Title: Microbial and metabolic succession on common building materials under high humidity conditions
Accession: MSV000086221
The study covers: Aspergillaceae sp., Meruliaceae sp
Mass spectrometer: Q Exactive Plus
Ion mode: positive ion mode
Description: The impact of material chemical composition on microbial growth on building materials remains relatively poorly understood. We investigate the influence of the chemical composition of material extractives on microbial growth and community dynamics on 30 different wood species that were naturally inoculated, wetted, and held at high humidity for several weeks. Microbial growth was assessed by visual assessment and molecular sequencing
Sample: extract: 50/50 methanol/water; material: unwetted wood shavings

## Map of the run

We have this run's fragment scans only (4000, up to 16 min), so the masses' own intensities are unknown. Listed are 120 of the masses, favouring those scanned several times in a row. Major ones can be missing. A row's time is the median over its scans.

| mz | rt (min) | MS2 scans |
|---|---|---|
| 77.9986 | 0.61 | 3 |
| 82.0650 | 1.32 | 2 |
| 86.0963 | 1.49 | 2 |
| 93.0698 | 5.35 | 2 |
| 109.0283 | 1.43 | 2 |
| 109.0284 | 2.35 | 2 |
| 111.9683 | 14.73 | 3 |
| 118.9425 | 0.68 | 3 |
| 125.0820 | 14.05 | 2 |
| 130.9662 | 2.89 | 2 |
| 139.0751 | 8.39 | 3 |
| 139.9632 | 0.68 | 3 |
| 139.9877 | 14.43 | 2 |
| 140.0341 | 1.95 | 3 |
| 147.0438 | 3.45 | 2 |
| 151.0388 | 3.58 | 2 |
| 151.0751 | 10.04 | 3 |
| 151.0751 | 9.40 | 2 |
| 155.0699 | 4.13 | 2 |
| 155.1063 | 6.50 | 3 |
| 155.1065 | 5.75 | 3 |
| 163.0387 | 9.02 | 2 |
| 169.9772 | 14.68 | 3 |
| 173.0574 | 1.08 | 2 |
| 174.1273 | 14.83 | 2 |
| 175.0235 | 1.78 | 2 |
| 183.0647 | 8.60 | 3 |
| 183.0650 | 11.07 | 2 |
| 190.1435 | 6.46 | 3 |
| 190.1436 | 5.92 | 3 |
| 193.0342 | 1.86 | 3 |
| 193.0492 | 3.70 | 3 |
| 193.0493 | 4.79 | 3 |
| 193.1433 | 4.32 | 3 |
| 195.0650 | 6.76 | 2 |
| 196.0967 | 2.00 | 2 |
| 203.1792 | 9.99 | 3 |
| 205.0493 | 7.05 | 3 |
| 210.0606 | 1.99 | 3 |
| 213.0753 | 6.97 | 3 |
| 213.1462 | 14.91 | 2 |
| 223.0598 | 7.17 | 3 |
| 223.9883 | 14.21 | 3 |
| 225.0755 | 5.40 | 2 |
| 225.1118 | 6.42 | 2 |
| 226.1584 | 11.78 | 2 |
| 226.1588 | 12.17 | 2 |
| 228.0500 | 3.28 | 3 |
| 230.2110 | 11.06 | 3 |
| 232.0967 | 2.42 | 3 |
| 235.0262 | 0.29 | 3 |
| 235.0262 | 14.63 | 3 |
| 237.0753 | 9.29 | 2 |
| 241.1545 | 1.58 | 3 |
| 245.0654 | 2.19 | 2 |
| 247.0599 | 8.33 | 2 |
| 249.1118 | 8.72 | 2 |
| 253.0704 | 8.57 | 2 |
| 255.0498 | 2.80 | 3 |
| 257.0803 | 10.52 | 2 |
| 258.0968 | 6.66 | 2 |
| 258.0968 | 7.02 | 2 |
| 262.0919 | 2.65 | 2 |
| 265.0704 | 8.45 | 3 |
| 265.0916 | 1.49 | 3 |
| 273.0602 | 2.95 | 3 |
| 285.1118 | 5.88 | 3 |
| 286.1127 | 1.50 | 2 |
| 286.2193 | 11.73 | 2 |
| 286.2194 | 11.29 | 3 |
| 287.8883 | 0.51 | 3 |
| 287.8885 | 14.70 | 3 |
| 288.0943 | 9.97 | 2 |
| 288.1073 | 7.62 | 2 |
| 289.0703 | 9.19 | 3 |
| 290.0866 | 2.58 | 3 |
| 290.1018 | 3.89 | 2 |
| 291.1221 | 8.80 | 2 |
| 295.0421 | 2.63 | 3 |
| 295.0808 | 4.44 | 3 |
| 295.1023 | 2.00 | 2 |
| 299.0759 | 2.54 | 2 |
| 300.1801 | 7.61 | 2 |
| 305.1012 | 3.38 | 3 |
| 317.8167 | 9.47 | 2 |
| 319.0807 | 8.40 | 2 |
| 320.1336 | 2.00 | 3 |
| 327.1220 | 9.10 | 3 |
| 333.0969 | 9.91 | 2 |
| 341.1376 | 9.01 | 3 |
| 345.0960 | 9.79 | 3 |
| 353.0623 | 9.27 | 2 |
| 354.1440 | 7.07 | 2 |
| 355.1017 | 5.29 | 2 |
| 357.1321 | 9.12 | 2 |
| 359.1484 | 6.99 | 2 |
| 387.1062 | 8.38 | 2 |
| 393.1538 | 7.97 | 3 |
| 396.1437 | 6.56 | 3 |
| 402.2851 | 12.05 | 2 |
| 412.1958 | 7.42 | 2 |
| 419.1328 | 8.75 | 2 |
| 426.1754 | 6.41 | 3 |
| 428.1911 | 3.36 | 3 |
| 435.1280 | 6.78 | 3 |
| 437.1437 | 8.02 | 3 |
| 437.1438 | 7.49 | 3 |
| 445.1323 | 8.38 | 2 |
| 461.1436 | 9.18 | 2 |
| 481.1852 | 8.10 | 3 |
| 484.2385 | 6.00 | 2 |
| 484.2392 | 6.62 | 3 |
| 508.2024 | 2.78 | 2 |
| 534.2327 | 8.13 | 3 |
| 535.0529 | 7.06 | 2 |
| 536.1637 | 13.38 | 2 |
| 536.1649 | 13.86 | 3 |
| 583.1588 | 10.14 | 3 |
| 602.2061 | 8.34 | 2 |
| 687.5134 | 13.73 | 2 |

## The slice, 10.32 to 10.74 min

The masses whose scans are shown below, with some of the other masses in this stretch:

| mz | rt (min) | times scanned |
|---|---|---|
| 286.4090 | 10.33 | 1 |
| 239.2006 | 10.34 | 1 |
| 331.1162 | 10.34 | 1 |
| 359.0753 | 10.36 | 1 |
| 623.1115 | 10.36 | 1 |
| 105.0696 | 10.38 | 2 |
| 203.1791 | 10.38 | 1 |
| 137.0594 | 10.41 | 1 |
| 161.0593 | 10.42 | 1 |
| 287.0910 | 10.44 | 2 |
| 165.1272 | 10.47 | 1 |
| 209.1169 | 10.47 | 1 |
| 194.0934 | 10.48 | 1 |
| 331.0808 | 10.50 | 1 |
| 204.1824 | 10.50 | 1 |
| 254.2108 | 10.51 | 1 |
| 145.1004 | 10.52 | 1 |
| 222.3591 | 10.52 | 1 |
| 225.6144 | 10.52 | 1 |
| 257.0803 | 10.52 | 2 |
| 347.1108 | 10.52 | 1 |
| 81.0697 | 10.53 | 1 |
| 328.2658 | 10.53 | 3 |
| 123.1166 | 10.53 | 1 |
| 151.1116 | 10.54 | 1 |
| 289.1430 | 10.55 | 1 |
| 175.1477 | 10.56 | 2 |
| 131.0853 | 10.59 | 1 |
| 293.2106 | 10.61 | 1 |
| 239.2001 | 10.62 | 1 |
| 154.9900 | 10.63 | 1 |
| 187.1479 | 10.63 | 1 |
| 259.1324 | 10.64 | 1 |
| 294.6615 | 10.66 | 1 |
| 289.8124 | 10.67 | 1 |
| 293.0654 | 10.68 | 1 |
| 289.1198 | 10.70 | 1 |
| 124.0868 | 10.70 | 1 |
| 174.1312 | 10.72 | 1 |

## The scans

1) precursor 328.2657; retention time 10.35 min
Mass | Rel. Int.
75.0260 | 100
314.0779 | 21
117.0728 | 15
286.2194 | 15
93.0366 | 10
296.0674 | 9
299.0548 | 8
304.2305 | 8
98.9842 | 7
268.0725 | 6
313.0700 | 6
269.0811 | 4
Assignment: Best ion formula, uncertain: C19H38NOS+. A better scan would help confirm this.
Assigned peaks:
75.0260 C3H7S+
93.0366 C3H9OS+
117.0728 C6H13S+
286.2194 C16H32NOS+ loss of C3H6

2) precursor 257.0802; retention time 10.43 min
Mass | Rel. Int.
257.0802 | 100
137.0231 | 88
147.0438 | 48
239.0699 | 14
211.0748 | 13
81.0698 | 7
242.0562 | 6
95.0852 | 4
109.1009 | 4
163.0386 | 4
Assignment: Neutral formula C15H12O4 ([M+H]+); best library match isoliquiritigenin, SMILES O=C(C=Cc1ccc(O)cc1)c1ccc(O)cc1O. Could also be Liquiritigenin (O=C1CC(c2ccc(O)cc2)Oc2cc(O)ccc21).
Assigned peaks:
137.0231 C7H5O3+
147.0438 C9H7O2+
163.0386 C9H7O3+ loss of C6H6O
211.0748 C14H11O2+ loss of CH2O2
239.0699 C15H11O3+ loss of H2O
257.0802 precursor

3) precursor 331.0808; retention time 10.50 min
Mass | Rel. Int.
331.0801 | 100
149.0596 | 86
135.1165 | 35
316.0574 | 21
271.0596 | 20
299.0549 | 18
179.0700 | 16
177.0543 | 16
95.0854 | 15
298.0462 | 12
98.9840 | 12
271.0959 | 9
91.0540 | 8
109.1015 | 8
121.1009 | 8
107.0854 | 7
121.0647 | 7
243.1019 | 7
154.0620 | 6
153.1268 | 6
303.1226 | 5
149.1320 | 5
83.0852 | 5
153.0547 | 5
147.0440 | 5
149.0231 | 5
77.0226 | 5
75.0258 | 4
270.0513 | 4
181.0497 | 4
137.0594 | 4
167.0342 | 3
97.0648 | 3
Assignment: The ion is C17H15O7+.
Assigned peaks:
77.0226 C2H5O3+
91.0540 C7H7+
121.0647 C8H9O+
137.0594 C8H9O2+
147.0440 C9H7O2+
149.0231 C8H5O3+
149.0596 C9H9O2+
153.0547 C8H9O3+
177.0543 C10H9O3+
179.0700 C10H11O3+
181.0497 C9H9O4+
243.1019 C15H15O3+ loss of C2O4
271.0596 C15H11O5+ loss of C2H4O2
298.0462 C16H10O6+•
299.0549 C16H11O6+ loss of CH4O
316.0574 C16H12O7+•
331.0801 precursor

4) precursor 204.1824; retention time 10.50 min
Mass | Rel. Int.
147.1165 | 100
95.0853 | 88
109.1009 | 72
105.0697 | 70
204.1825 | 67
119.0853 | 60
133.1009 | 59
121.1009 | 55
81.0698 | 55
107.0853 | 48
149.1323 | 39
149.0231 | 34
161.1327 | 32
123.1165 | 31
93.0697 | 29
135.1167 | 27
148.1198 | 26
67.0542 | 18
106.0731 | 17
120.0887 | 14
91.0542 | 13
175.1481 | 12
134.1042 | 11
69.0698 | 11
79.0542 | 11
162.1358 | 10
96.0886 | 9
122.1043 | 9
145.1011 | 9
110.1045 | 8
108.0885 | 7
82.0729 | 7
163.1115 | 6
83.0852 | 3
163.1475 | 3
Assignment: C15H23+; most likely C15H24O as [M+H-H2O]+. No structure assigned. The selected precursor is its M+1 isotope peak.

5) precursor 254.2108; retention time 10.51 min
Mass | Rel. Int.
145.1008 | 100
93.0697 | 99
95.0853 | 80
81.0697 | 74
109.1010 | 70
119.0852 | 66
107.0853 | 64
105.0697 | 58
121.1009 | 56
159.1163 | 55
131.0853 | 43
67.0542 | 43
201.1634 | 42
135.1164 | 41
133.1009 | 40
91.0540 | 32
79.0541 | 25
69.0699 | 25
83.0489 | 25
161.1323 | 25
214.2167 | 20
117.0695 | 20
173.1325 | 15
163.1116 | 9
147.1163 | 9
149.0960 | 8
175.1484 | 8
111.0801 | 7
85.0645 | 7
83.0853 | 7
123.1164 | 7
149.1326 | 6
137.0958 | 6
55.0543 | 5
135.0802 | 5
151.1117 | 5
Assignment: C15H28NO2+; most likely C15H24O2 as [M+NH4]+. No structure assigned.
Assigned peaks:
55.0543 C4H7+
67.0542 C5H7+
69.0699 C5H9+
79.0541 C6H7+
81.0697 C6H9+
83.0489 C5H7O+
83.0853 C6H11+
85.0645 C5H9O+
91.0540 C7H7+
93.0697 C7H9+
95.0853 C7H11+
105.0697 C8H9+
107.0853 C8H11+
109.1010 C8H13+
111.0801 C7H11O+
117.0695 C9H9+
119.0852 C9H11+
121.1009 C9H13+
123.1164 C9H15+
131.0853 C10H11+
133.1009 C10H13+
135.0802 C9H11O+
135.1164 C10H15+
137.0958 C9H13O+
149.1326 C11H17+
151.1117 C10H15O+
159.1163 C12H15+
161.1323 C12H17+
173.1325 C13H17+
175.1484 C13H19+
201.1634 C15H21+ loss of 2 H2O + NH3

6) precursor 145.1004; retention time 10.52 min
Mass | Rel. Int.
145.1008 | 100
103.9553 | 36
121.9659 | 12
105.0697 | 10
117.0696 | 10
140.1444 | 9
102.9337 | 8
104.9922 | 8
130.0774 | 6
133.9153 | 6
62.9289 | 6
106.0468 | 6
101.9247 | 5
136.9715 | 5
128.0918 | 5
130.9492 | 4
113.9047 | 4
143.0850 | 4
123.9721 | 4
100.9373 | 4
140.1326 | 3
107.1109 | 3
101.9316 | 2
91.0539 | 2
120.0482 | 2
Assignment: Best ion formula, uncertain: C11H13+. Possibly formed in the source.

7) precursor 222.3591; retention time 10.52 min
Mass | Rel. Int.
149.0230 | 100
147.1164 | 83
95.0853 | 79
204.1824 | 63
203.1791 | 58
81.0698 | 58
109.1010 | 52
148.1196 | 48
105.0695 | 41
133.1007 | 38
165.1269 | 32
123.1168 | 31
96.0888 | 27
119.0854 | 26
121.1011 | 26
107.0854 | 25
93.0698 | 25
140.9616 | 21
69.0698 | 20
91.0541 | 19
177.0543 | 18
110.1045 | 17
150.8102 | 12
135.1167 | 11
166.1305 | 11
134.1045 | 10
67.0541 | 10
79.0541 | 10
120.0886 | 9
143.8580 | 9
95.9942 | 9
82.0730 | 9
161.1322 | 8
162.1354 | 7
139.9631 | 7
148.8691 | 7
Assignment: Formula: undetermined. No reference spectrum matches.

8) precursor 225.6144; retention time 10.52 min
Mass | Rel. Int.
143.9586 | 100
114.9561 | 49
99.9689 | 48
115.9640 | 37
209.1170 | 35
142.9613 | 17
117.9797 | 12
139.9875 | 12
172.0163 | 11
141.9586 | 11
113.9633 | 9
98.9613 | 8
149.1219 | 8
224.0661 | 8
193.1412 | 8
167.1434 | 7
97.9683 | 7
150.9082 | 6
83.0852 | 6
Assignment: Likely inorganic or metal-containing ion.

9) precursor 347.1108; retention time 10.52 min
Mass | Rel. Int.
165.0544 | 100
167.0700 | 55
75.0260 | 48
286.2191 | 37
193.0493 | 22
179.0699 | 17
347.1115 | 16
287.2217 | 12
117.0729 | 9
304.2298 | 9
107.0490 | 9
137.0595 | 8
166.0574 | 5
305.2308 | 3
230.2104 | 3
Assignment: C18H19O7+; most likely C18H18O7 as [M+H]+. No structure assigned. Class: Isoflavonoids.
Assigned peaks:
107.0490 C7H7O+
137.0595 C8H9O2+
165.0544 C9H9O3+
167.0700 C9H11O3+
179.0699 C10H11O3+
193.0493 C10H9O4+
347.1115 precursor

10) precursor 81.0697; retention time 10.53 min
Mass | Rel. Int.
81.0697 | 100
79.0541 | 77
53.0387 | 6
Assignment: The ion is C6H9+.

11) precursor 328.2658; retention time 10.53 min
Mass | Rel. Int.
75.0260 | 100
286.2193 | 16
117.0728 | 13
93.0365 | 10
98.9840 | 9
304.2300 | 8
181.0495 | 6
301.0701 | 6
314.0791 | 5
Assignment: Precursor loses C3H6 to 286.2193. Ranked ion formulas (unconfirmed): C19H38NOS+ 0.09. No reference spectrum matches.

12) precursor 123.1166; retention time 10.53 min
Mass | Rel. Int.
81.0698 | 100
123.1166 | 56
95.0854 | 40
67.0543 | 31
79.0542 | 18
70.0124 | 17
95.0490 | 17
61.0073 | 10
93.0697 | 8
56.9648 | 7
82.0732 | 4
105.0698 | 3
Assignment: The ion is C9H15+.
Assigned peaks:
67.0543 C5H7+ loss of C4H8
79.0542 C6H7+ loss of C3H8
81.0698 C6H9+ loss of C3H6
93.0697 C7H9+ loss of C2H6
95.0854 C7H11+ loss of C2H4
123.1166 precursor

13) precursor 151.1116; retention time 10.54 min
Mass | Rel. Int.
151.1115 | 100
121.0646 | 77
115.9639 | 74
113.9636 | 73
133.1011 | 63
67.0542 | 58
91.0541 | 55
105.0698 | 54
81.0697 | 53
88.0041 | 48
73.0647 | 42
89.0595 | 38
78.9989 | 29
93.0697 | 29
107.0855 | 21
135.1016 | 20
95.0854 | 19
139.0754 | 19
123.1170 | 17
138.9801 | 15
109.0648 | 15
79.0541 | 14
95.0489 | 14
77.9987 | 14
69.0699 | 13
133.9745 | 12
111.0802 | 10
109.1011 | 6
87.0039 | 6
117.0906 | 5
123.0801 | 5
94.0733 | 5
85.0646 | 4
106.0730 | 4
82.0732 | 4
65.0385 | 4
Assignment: The ion is C10H15O+.
Assigned peaks:
65.0385 C5H5+ loss of C5H10O
67.0542 C5H7+ loss of C5H8O
69.0699 C5H9+ loss of C5H6O
73.0647 C4H9O+ loss of C6H6
79.0541 C6H7+ loss of C4H8O
81.0697 C6H9+ loss of C4H6O
85.0646 C5H9O+ loss of C5H6
91.0541 C7H7+ loss of C3H8O
93.0697 C7H9+ loss of C3H6O
95.0489 C6H7O+ loss of C4H8
95.0854 C7H11+ loss of C3H4O
105.0698 C8H9+ loss of C2H6O
107.0855 C8H11+ loss of C2H4O
109.0648 C7H9O+ loss of C3H6
109.1011 C8H13+ loss of C2H2O
111.0802 C7H11O+ loss of C3H4
121.0646 C8H9O+ loss of C2H6
123.0801 C8H11O+ loss of C2H4
123.1170 C9H15+ loss of CO
133.1011 C10H13+ loss of H2O
151.1115 precursor
Possible structures for C10H14O [M+H]+ (probability):
Pinocarvone, C=C1C(=O)CC2CC1C2(C)C (0.20)
7,7-dimethylbicyclo[4.1.0]hept-2-ene-3-carbaldehyde, CC1(C)C2C=C(C=O)CCC21 (0.10)
Perillaldehyde, C=C(C)C1CC=C(C=O)CC1 (0.08)
not listed (0.62)

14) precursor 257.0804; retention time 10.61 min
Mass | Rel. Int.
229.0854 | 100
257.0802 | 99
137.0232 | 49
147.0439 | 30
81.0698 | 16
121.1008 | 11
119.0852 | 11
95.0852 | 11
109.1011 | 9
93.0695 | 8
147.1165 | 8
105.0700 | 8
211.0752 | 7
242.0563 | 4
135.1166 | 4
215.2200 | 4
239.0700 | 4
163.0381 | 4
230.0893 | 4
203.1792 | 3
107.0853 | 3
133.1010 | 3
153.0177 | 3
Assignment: The ion is C15H13O4+.
Assigned peaks:
93.0695 C7H9+
105.0700 C8H9+
137.0232 C7H5O3+
147.0439 C9H7O2+
211.0752 C14H11O2+ loss of CH2O2
229.0854 C14H13O3+ loss of CO
257.0802 precursor
Possible structures for C15H12O4 [M+H]+ (probability):
Liquiritigenin, O=C1CC(c2ccc(O)cc2)Oc2cc(O)ccc21 (0.16)
2-Dehydro-O-desmethylangolensin, C=C(C(=O)c1ccc(O)cc1O)c1ccc(O)cc1 (0.08)
Cochlearin F, CC(C=O)=CC=CC=C1Oc2ccc(O)cc2C1=O (0.06)
isoliquiritigenin, O=C(C=Cc1ccc(O)cc1)c1ccc(O)cc1O (0.04)
Dihydrodaidzein, O=C1c2ccc(O)cc2OCC1c1ccc(O)cc1 (0.04)
not listed (0.62)

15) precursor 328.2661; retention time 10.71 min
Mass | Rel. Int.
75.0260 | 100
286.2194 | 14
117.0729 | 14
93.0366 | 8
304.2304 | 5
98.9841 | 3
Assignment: Precursor loses C3H6 to 286.2194. Ranked ion formulas (unconfirmed): C19H38NOS+ 0.37. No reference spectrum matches.

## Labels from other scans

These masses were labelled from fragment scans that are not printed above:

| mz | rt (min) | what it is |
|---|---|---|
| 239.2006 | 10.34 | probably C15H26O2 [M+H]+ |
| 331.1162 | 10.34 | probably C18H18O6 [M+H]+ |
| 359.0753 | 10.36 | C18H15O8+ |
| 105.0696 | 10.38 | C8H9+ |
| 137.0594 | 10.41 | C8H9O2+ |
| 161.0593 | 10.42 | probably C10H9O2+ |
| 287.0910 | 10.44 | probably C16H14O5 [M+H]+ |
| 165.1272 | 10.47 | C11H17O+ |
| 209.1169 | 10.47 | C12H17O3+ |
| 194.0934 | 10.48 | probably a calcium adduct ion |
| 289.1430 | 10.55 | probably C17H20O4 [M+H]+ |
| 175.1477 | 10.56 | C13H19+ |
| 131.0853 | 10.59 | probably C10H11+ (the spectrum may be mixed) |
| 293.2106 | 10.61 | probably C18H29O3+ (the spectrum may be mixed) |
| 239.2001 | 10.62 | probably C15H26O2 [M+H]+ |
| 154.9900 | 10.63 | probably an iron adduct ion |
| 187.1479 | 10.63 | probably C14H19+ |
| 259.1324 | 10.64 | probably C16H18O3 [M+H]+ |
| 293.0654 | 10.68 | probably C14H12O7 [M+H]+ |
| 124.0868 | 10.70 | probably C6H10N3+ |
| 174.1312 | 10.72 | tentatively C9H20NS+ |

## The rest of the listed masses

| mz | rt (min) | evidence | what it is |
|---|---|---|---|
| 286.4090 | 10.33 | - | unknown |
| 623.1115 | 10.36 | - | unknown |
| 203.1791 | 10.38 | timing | probably [M+H-2H2O]+ of the molecule that gives 239.2006 (C15H26O2) |
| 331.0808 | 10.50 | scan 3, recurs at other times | C17H15O7+ (perhaps background, or a peak's tail) |
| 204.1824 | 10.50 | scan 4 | perhaps an isotope peak of C15H23+ |
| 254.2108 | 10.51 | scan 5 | probably C15H24O2 [M+NH4]+ |
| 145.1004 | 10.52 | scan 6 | tentatively C11H13+ |
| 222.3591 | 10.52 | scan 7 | unknown |
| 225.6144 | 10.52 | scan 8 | probably an inorganic or metal-containing ion |
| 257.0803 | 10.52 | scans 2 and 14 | putatively isoliquiritigenin or an isomer, C15H12O4 [M+H]+ |
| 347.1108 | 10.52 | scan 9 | probably C18H18O7 [M+H]+ |
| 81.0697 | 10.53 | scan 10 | probably C6H9+ |
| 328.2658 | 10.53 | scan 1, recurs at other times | tentatively C19H38NOS+ (perhaps background, or a peak's tail) |
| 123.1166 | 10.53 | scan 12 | C9H15+ |
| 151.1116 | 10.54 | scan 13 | C10H15O+ |
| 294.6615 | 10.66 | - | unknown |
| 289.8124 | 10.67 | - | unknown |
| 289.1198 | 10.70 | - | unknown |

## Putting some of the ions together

- At 10.34 min, 2 masses probably come from one molecule, C15H26O2: 239.2006 [M+H]+ and 203.1791 [M+H-2H2O]+.